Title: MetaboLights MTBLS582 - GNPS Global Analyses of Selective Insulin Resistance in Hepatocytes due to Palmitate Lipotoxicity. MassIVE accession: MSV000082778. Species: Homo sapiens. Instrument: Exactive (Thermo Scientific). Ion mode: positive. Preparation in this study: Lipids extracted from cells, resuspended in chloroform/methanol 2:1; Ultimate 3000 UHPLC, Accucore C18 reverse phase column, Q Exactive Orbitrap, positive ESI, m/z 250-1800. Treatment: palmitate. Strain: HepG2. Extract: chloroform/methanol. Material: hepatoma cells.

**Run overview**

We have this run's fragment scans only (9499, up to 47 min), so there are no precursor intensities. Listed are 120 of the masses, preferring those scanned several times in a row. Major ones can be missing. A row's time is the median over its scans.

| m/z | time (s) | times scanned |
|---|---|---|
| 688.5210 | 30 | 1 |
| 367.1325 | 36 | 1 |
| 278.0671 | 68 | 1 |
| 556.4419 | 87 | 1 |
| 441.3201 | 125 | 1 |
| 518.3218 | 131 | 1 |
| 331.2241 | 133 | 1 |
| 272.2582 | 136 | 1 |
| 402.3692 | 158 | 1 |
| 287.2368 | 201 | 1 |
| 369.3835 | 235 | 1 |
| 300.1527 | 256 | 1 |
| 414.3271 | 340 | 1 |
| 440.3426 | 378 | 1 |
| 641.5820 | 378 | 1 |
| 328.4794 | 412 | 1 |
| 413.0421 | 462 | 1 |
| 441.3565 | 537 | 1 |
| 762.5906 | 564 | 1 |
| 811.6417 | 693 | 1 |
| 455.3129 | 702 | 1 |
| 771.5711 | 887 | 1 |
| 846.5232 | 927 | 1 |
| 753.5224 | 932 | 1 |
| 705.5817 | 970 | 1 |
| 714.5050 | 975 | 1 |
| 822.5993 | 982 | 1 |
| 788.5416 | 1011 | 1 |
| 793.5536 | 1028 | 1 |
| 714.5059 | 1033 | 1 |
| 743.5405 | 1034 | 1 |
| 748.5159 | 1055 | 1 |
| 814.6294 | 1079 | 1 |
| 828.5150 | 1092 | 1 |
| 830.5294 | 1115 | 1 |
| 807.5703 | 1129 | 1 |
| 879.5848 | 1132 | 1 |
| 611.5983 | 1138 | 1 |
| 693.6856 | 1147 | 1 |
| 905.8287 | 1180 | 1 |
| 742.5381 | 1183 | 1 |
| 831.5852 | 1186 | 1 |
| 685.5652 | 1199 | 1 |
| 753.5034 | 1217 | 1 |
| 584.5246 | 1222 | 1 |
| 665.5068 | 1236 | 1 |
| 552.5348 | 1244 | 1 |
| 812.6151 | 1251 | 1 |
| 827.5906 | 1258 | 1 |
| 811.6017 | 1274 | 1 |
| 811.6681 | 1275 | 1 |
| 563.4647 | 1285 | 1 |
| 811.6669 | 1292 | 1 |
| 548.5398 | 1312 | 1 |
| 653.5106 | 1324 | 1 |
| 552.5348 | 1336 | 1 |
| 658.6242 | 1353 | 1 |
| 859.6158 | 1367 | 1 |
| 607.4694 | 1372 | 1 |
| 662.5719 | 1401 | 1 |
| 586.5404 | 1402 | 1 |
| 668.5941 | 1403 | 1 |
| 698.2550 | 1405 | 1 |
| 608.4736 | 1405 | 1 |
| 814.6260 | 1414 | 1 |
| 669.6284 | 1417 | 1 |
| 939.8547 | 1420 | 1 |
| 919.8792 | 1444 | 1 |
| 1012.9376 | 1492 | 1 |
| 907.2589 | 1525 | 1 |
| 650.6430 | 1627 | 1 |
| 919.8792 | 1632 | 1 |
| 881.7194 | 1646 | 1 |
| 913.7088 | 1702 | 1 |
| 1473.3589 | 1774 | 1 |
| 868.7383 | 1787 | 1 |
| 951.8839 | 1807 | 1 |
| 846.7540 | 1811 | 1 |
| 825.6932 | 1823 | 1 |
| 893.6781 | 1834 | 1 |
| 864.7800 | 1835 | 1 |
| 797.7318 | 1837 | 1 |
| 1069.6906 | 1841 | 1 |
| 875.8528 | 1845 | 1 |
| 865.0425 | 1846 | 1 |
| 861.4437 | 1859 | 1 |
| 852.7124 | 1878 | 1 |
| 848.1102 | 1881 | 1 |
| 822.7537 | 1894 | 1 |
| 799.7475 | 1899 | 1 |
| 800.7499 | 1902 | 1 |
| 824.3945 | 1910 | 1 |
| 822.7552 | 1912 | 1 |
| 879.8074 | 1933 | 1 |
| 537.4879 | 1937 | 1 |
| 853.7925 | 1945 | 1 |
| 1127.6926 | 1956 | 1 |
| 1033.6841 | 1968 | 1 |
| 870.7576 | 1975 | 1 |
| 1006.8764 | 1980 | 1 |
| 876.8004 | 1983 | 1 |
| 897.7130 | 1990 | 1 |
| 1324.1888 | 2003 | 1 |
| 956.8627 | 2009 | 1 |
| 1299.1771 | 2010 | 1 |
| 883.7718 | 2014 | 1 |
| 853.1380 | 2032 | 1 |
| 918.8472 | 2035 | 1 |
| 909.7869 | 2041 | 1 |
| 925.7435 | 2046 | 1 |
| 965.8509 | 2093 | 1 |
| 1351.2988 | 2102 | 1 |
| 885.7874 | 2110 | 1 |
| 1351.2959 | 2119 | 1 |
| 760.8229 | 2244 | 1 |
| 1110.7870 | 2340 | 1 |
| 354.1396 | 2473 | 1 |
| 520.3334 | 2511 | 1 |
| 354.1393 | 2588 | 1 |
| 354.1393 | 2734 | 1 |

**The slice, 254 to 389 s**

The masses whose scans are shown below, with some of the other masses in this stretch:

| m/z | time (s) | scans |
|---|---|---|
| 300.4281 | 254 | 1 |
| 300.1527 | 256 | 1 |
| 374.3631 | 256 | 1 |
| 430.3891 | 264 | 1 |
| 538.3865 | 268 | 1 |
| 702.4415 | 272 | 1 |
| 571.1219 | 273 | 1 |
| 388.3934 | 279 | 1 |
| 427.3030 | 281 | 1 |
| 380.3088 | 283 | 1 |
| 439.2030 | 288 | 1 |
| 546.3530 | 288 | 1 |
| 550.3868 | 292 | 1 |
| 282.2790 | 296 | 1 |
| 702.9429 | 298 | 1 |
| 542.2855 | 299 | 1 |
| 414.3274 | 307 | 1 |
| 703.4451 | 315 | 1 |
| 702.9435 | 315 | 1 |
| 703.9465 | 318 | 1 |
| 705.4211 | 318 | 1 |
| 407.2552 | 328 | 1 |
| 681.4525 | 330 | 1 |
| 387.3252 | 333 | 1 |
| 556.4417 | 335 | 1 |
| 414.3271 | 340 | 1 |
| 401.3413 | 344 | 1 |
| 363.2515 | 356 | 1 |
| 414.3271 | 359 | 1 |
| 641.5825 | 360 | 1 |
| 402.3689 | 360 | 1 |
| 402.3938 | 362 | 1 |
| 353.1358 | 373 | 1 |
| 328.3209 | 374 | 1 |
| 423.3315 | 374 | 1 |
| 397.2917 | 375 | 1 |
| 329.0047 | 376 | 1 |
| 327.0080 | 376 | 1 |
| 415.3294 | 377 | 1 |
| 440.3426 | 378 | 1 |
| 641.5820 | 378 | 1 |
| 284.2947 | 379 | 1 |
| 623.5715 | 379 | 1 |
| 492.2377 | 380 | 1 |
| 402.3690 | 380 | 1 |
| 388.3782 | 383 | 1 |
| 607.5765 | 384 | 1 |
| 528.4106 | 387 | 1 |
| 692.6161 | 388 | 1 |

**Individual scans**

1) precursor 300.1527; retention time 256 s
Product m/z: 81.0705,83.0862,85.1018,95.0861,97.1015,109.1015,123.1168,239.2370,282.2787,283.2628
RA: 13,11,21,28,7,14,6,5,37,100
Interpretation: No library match. No confident formula. Low-mass fragments fit 109.1015 C8H13+, 97.1015 C7H13+, 95.0861 C7H11+, 85.1018 C6H13+, 83.0862 C6H11+, 81.0705 C6H9+.

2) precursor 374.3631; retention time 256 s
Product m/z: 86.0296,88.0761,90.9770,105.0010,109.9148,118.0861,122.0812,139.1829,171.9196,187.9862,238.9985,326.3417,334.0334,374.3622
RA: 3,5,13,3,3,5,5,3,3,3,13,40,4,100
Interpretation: Ion formula probably C22H48NO3+.

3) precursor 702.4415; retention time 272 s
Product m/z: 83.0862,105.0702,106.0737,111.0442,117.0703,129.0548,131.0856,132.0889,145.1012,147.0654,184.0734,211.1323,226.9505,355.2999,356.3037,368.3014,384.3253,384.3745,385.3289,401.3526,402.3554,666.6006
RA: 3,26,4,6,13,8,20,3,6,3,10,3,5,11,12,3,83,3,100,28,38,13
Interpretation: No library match. No confident formula. Low-mass fragments fit 145.1012 C11H13+, 131.0856 C10H11+, 129.0548 C6H9O3+, 117.0703 C9H9+, 111.0442 C6H7O2+, 105.0702 C8H9+.

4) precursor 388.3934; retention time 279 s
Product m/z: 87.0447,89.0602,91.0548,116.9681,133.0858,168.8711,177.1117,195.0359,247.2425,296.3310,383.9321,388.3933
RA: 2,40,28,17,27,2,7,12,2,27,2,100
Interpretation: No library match. No confident formula. Low-mass fragments fit 91.0548 C7H7+, 89.0602 C4H9O2+. Often a marker: 91.0548 (benzyl or tropylium), 89.0602 (polyethylene glycol unit); isomers are possible.

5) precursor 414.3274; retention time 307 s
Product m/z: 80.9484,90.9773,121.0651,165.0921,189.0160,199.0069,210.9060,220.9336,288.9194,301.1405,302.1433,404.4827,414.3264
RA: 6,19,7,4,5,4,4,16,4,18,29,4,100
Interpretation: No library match. No confident formula. Low-mass fragments fit 165.0921 C10H13O2+, 121.0651 C8H9O+.

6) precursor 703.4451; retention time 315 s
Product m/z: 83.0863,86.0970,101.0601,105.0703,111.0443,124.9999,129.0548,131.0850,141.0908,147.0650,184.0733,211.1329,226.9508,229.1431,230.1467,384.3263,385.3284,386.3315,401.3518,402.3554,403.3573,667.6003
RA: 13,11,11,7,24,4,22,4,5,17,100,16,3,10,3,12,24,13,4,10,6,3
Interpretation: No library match. No confident formula. Low-mass fragments fit 129.0548 C6H9O3+, 111.0443 C6H7O2+, 105.0703 C8H9+, 101.0601 C5H9O2+, 86.0970 C5H12N+, 83.0863 C6H11+.

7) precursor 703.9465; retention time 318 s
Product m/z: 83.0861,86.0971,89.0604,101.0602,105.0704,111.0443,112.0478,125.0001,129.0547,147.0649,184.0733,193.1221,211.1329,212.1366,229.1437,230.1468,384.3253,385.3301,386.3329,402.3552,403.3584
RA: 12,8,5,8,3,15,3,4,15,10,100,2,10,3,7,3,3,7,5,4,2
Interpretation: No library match. No confident formula. Low-mass fragments fit 129.0547 C6H9O3+, 111.0443 C6H7O2+, 101.0602 C5H9O2+, 86.0971 C5H12N+, 83.0861 C6H11+.

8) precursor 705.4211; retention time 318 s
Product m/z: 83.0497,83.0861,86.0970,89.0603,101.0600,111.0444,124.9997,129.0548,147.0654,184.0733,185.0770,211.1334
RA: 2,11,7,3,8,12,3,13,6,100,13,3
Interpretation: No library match. No confident formula. Low-mass fragments fit 129.0548 C6H9O3+, 111.0444 C6H7O2+, 101.0600 C5H9O2+, 86.0970 C5H12N+, 83.0861 C6H11+.

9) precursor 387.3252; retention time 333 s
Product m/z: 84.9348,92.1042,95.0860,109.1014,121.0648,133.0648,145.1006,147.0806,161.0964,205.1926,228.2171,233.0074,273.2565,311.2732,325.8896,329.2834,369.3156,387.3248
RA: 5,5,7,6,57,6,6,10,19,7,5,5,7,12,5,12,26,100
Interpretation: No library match. Candidate ion formulas, none certain: C26H43O2+ 0.97. If C26H43O2+: assigned ions: 369.3156 C26H41O+, 161.0964 C11H13O+, 147.0806 C10H11O+, 133.0648 C9H9O+, 121.0648 C8H9O+, 109.1014 C8H13+, 95.0860 C7H11+. Precursor loses H2O to 369.3156.

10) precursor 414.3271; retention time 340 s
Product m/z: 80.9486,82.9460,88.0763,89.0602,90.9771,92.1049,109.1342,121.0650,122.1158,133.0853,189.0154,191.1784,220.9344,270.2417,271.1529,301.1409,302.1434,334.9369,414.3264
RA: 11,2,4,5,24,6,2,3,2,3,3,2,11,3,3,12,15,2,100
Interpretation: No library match. No confident formula. Low-mass fragments fit 121.0650 C8H9O+, 89.0602 C4H9O2+, 88.0763 C4H10NO+. Often a marker: 89.0602 (polyethylene glycol unit); isomers are possible.

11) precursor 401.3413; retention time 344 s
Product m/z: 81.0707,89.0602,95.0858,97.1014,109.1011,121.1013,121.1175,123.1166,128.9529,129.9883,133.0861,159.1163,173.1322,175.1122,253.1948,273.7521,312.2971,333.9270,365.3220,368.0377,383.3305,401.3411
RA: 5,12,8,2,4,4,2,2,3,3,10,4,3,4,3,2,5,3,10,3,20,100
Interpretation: Likely formula C27H44O2 ([M+H]+, ion C27H45O2+).

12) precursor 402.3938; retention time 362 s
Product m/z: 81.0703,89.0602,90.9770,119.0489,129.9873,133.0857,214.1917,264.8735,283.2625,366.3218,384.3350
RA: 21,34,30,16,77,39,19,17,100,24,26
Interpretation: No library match. No confident formula. Low-mass fragments fit 89.0602 C4H9O2+, 81.0703 C6H9+. Often a marker: 89.0602 (polyethylene glycol unit); isomers are possible.

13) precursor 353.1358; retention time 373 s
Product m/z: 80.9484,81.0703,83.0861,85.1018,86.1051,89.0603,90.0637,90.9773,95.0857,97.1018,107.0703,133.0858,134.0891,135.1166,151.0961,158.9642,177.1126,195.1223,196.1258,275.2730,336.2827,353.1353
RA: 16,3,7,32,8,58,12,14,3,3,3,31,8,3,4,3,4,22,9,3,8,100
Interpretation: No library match. No confident formula. Low-mass fragments fit 95.0857 C7H11+, 89.0603 C4H9O2+, 85.1018 C6H13+, 83.0861 C6H11+. Often a marker: 89.0603 (polyethylene glycol unit); isomers are possible.

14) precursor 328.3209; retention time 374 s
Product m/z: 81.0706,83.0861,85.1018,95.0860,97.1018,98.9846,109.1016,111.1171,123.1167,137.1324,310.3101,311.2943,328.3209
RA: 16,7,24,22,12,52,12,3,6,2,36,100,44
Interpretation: Composition C20H42NO2+; not identified further.

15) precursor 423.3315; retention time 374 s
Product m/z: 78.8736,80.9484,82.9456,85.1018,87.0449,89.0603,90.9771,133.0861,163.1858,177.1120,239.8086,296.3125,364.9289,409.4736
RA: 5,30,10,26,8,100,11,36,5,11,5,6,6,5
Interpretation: [M+H]+ of C22H46O7; a weak lead is CCCCCCCCCCOCCOCCOCCOCCOCCOCCO or something close to it. Estimated probability 0.52.
Possible structures for C22H46O7 [M+H]+ (probability): CCCCCCCCCCOCCOCCOCCOCCOCCOCCO (37%) | something else (63%)
Peaks: 85.1018 C6H13+ | 87.0449 C4H7O2+ | 89.0603 C4H9O2+ | 133.0861 C6H13O3+ | 177.1120 C8H17O4+

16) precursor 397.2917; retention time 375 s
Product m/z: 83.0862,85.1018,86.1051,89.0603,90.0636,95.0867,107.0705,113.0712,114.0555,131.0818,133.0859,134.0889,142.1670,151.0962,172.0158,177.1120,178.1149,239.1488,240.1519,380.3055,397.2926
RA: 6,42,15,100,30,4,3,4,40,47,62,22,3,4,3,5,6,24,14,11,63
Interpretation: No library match. No confident formula. Low-mass fragments fit 131.0818 C5H11N2O2+, 114.0555 C5H8NO2+, 89.0603 C4H9O2+, 85.1018 C6H13+, 83.0862 C6H11+. Often a marker: 89.0603 (polyethylene glycol unit); isomers are possible.

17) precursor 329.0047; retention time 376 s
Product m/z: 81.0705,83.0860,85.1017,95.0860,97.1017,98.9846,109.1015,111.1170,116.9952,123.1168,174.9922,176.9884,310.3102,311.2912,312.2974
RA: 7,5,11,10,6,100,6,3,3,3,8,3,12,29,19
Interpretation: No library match. No confident formula. Low-mass fragments fit 109.1015 C8H13+, 97.1017 C7H13+, 95.0860 C7H11+, 85.1017 C6H13+, 81.0705 C6H9+.

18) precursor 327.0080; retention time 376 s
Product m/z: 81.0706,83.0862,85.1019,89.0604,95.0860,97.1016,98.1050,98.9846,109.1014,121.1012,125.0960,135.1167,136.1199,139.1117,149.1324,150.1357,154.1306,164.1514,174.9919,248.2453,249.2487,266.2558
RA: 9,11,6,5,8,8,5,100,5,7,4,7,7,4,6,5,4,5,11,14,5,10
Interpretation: Ion formula probably C9H19Cl3O4P+.

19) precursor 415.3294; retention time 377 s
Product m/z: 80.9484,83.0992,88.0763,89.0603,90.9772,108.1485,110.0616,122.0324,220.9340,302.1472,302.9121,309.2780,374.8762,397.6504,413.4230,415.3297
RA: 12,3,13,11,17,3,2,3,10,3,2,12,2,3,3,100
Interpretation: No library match. No confident formula. Low-mass fragments fit 89.0603 C4H9O2+, 88.0763 C4H10NO+. Often a marker: 89.0603 (polyethylene glycol unit); isomers are possible.

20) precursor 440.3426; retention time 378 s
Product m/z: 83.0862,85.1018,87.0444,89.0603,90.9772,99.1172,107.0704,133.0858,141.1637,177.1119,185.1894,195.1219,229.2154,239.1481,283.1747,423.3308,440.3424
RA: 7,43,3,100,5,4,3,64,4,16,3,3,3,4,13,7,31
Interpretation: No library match. No confident formula. Low-mass fragments fit 89.0603 C4H9O2+, 85.1018 C6H13+, 83.0862 C6H11+. Often a marker: 89.0603 (polyethylene glycol unit); isomers are possible.

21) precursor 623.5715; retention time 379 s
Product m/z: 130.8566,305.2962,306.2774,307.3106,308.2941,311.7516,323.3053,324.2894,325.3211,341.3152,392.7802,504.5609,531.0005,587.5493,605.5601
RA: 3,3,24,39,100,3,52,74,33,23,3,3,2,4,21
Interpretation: Ion formula probably C38H75N2O4+. Another ion of the same compound would help confirm this.

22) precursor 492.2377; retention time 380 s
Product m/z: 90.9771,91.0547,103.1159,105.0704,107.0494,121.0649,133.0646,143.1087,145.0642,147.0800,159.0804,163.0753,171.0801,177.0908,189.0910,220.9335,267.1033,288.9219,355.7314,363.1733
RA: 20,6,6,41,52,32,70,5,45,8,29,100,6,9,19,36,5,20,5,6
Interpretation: Likely formula C29H30O6 ([M+NH4]+, ion C29H34NO6+). Estimated probability 0.98.
Possible structures for C29H30O6 [M+NH4]+ (probability): c1ccc(OCC2CO2)c(Cc2cccc(Cc3ccccc3OCC3CO3)c2OCC2CO2)c1 (9%) | CC(c1ccc(OCC2CO2)cc1)(c1ccc(OCC2CO2)cc1)c1ccc(OCC2CO2)cc1 (6%) | c1cc(OCC2CO2)ccc1Cc1ccc(Cc2ccc(OCC3CO3)cc2)c(OCC2CO2)c1 (4%) | something else (81%)
Peaks: 91.0547 C7H7+ | 105.0704 C8H9+ | 107.0494 C7H7O+ | 121.0649 C8H9O+ | 133.0646 C9H9O+ | 147.0800 C10H11O+ | 159.0804 C11H11O+ | 163.0753 C10H11O2+ | 171.0801 C12H11O+ | 177.0908 C11H13O2+ | 189.0910 C12H13O2+ | 267.1033 C17H15O3+

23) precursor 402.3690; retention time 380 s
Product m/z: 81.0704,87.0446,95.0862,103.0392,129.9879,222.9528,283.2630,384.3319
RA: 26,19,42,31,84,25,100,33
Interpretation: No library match. No confident formula. Low-mass fragments fit 103.0392 C4H7O3+, 95.0862 C7H11+, 87.0446 C4H7O2+, 81.0704 C6H9+.

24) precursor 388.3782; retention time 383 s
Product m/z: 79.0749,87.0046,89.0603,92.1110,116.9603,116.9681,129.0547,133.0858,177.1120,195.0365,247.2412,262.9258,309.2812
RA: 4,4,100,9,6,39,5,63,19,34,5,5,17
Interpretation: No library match. No confident formula. Low-mass fragments fit 129.0547 C6H9O3+, 89.0603 C4H9O2+. Often a marker: 89.0603 (polyethylene glycol unit); isomers are possible.

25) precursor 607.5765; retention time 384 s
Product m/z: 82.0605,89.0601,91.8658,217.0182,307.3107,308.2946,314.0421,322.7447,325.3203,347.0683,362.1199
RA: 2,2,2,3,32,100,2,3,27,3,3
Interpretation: Likely formula C38H74N2O3 ([M+H]+, ion C38H75N2O3+).

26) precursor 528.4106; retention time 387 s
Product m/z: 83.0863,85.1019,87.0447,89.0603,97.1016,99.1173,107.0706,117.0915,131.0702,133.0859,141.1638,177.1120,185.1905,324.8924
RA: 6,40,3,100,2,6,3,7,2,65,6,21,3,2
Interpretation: [M+NH4]+ of C26H54O9; a weak lead is CCCCCCCCCCOCCOCCOCCOCCOCCOCCOCCOCCO or something close to it. Estimated probability 0.52. Likely class: Organooxygen compounds.
Possible structures for C26H54O9 [M+NH4]+ (probability): CCCCCCCCCCOCCOCCOCCOCCOCCOCCOCCOCCO (47%) | CC(C)CCCCCCCOCCOCCOCCOCCOCCOCCOCCOCCO (8%) | CCCCCC(CCC)COCCOCCOCCOCCOCCOCCOCCOCCO (4%) | something else (41%)
Peaks: 83.0863 C6H11+ | 85.1019 C6H13+ | 89.0603 C4H9O2+ | 99.1173 C7H15+ | 117.0915 C6H13O2+ | 133.0859 C6H13O3+ | 141.1638 C10H21+ | 177.1120 C8H17O4+

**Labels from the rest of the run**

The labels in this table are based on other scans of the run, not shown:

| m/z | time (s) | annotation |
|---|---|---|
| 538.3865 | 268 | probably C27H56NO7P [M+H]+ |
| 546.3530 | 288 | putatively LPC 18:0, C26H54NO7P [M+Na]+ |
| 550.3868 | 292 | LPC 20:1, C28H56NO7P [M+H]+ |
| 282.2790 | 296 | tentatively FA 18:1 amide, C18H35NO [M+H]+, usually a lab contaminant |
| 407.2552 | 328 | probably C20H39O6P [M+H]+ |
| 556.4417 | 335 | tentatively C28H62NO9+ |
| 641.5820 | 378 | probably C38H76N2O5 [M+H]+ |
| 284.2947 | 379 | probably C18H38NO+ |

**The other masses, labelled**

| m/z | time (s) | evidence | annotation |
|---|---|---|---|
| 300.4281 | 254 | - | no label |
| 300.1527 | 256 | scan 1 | no label |
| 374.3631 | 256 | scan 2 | tentatively C22H48NO3+ |
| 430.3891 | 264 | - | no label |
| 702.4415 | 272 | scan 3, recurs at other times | no label (perhaps background, or a peak's tail) |
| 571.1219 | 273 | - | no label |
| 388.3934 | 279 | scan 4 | no label |
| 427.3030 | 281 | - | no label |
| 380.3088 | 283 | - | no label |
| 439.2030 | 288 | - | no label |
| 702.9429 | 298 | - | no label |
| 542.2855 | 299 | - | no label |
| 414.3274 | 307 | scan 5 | no label |
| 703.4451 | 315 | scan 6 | no label |
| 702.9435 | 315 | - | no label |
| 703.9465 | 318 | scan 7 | no label |
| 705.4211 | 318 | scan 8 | no label |
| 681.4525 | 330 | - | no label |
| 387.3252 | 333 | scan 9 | no label |
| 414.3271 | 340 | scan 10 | no label |
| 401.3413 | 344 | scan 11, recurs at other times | probably C27H44O2 [M+H]+ (perhaps background, or a peak's tail) |
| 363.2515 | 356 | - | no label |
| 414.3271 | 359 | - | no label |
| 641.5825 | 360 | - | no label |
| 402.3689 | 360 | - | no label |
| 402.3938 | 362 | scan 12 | no label |
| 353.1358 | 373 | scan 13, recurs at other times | no label (perhaps background, or a peak's tail) |
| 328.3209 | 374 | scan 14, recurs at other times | probably C20H42NO2+ (perhaps background, or a peak's tail) |
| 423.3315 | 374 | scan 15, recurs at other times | tentatively CCCCCCCCCCOCCOCCOCCOCCOCCOCCO or an isomer, C22H46O7 [M+H]+, usually a lab contaminant (perhaps background, or a peak's tail) |
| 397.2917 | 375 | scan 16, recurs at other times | no label (perhaps background, or a peak's tail) |
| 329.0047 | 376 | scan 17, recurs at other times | no label (perhaps background, or a peak's tail) |
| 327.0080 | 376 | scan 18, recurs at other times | tentatively C9H19Cl3O4P+ (perhaps background, or a peak's tail) |
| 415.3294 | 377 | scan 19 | no label |
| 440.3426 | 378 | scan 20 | no label |
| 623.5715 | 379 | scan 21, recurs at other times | tentatively C38H75N2O4+ (perhaps background, or a peak's tail) |
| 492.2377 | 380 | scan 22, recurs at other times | probably C29H30O6 [M+NH4]+ (perhaps background, or a peak's tail) |
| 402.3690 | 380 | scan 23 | no label |
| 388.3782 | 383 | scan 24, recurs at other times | no label (perhaps background, or a peak's tail) |
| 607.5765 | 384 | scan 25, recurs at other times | probably C38H74N2O3 [M+H]+ (perhaps background, or a peak's tail) |
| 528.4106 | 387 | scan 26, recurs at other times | tentatively CCCCCCCCCCOCCOCCOCCOCCOCCOCCOCCOCCO or an isomer, C26H54O9 [M+NH4]+, usually a lab contaminant (perhaps background, or a peak's tail) |
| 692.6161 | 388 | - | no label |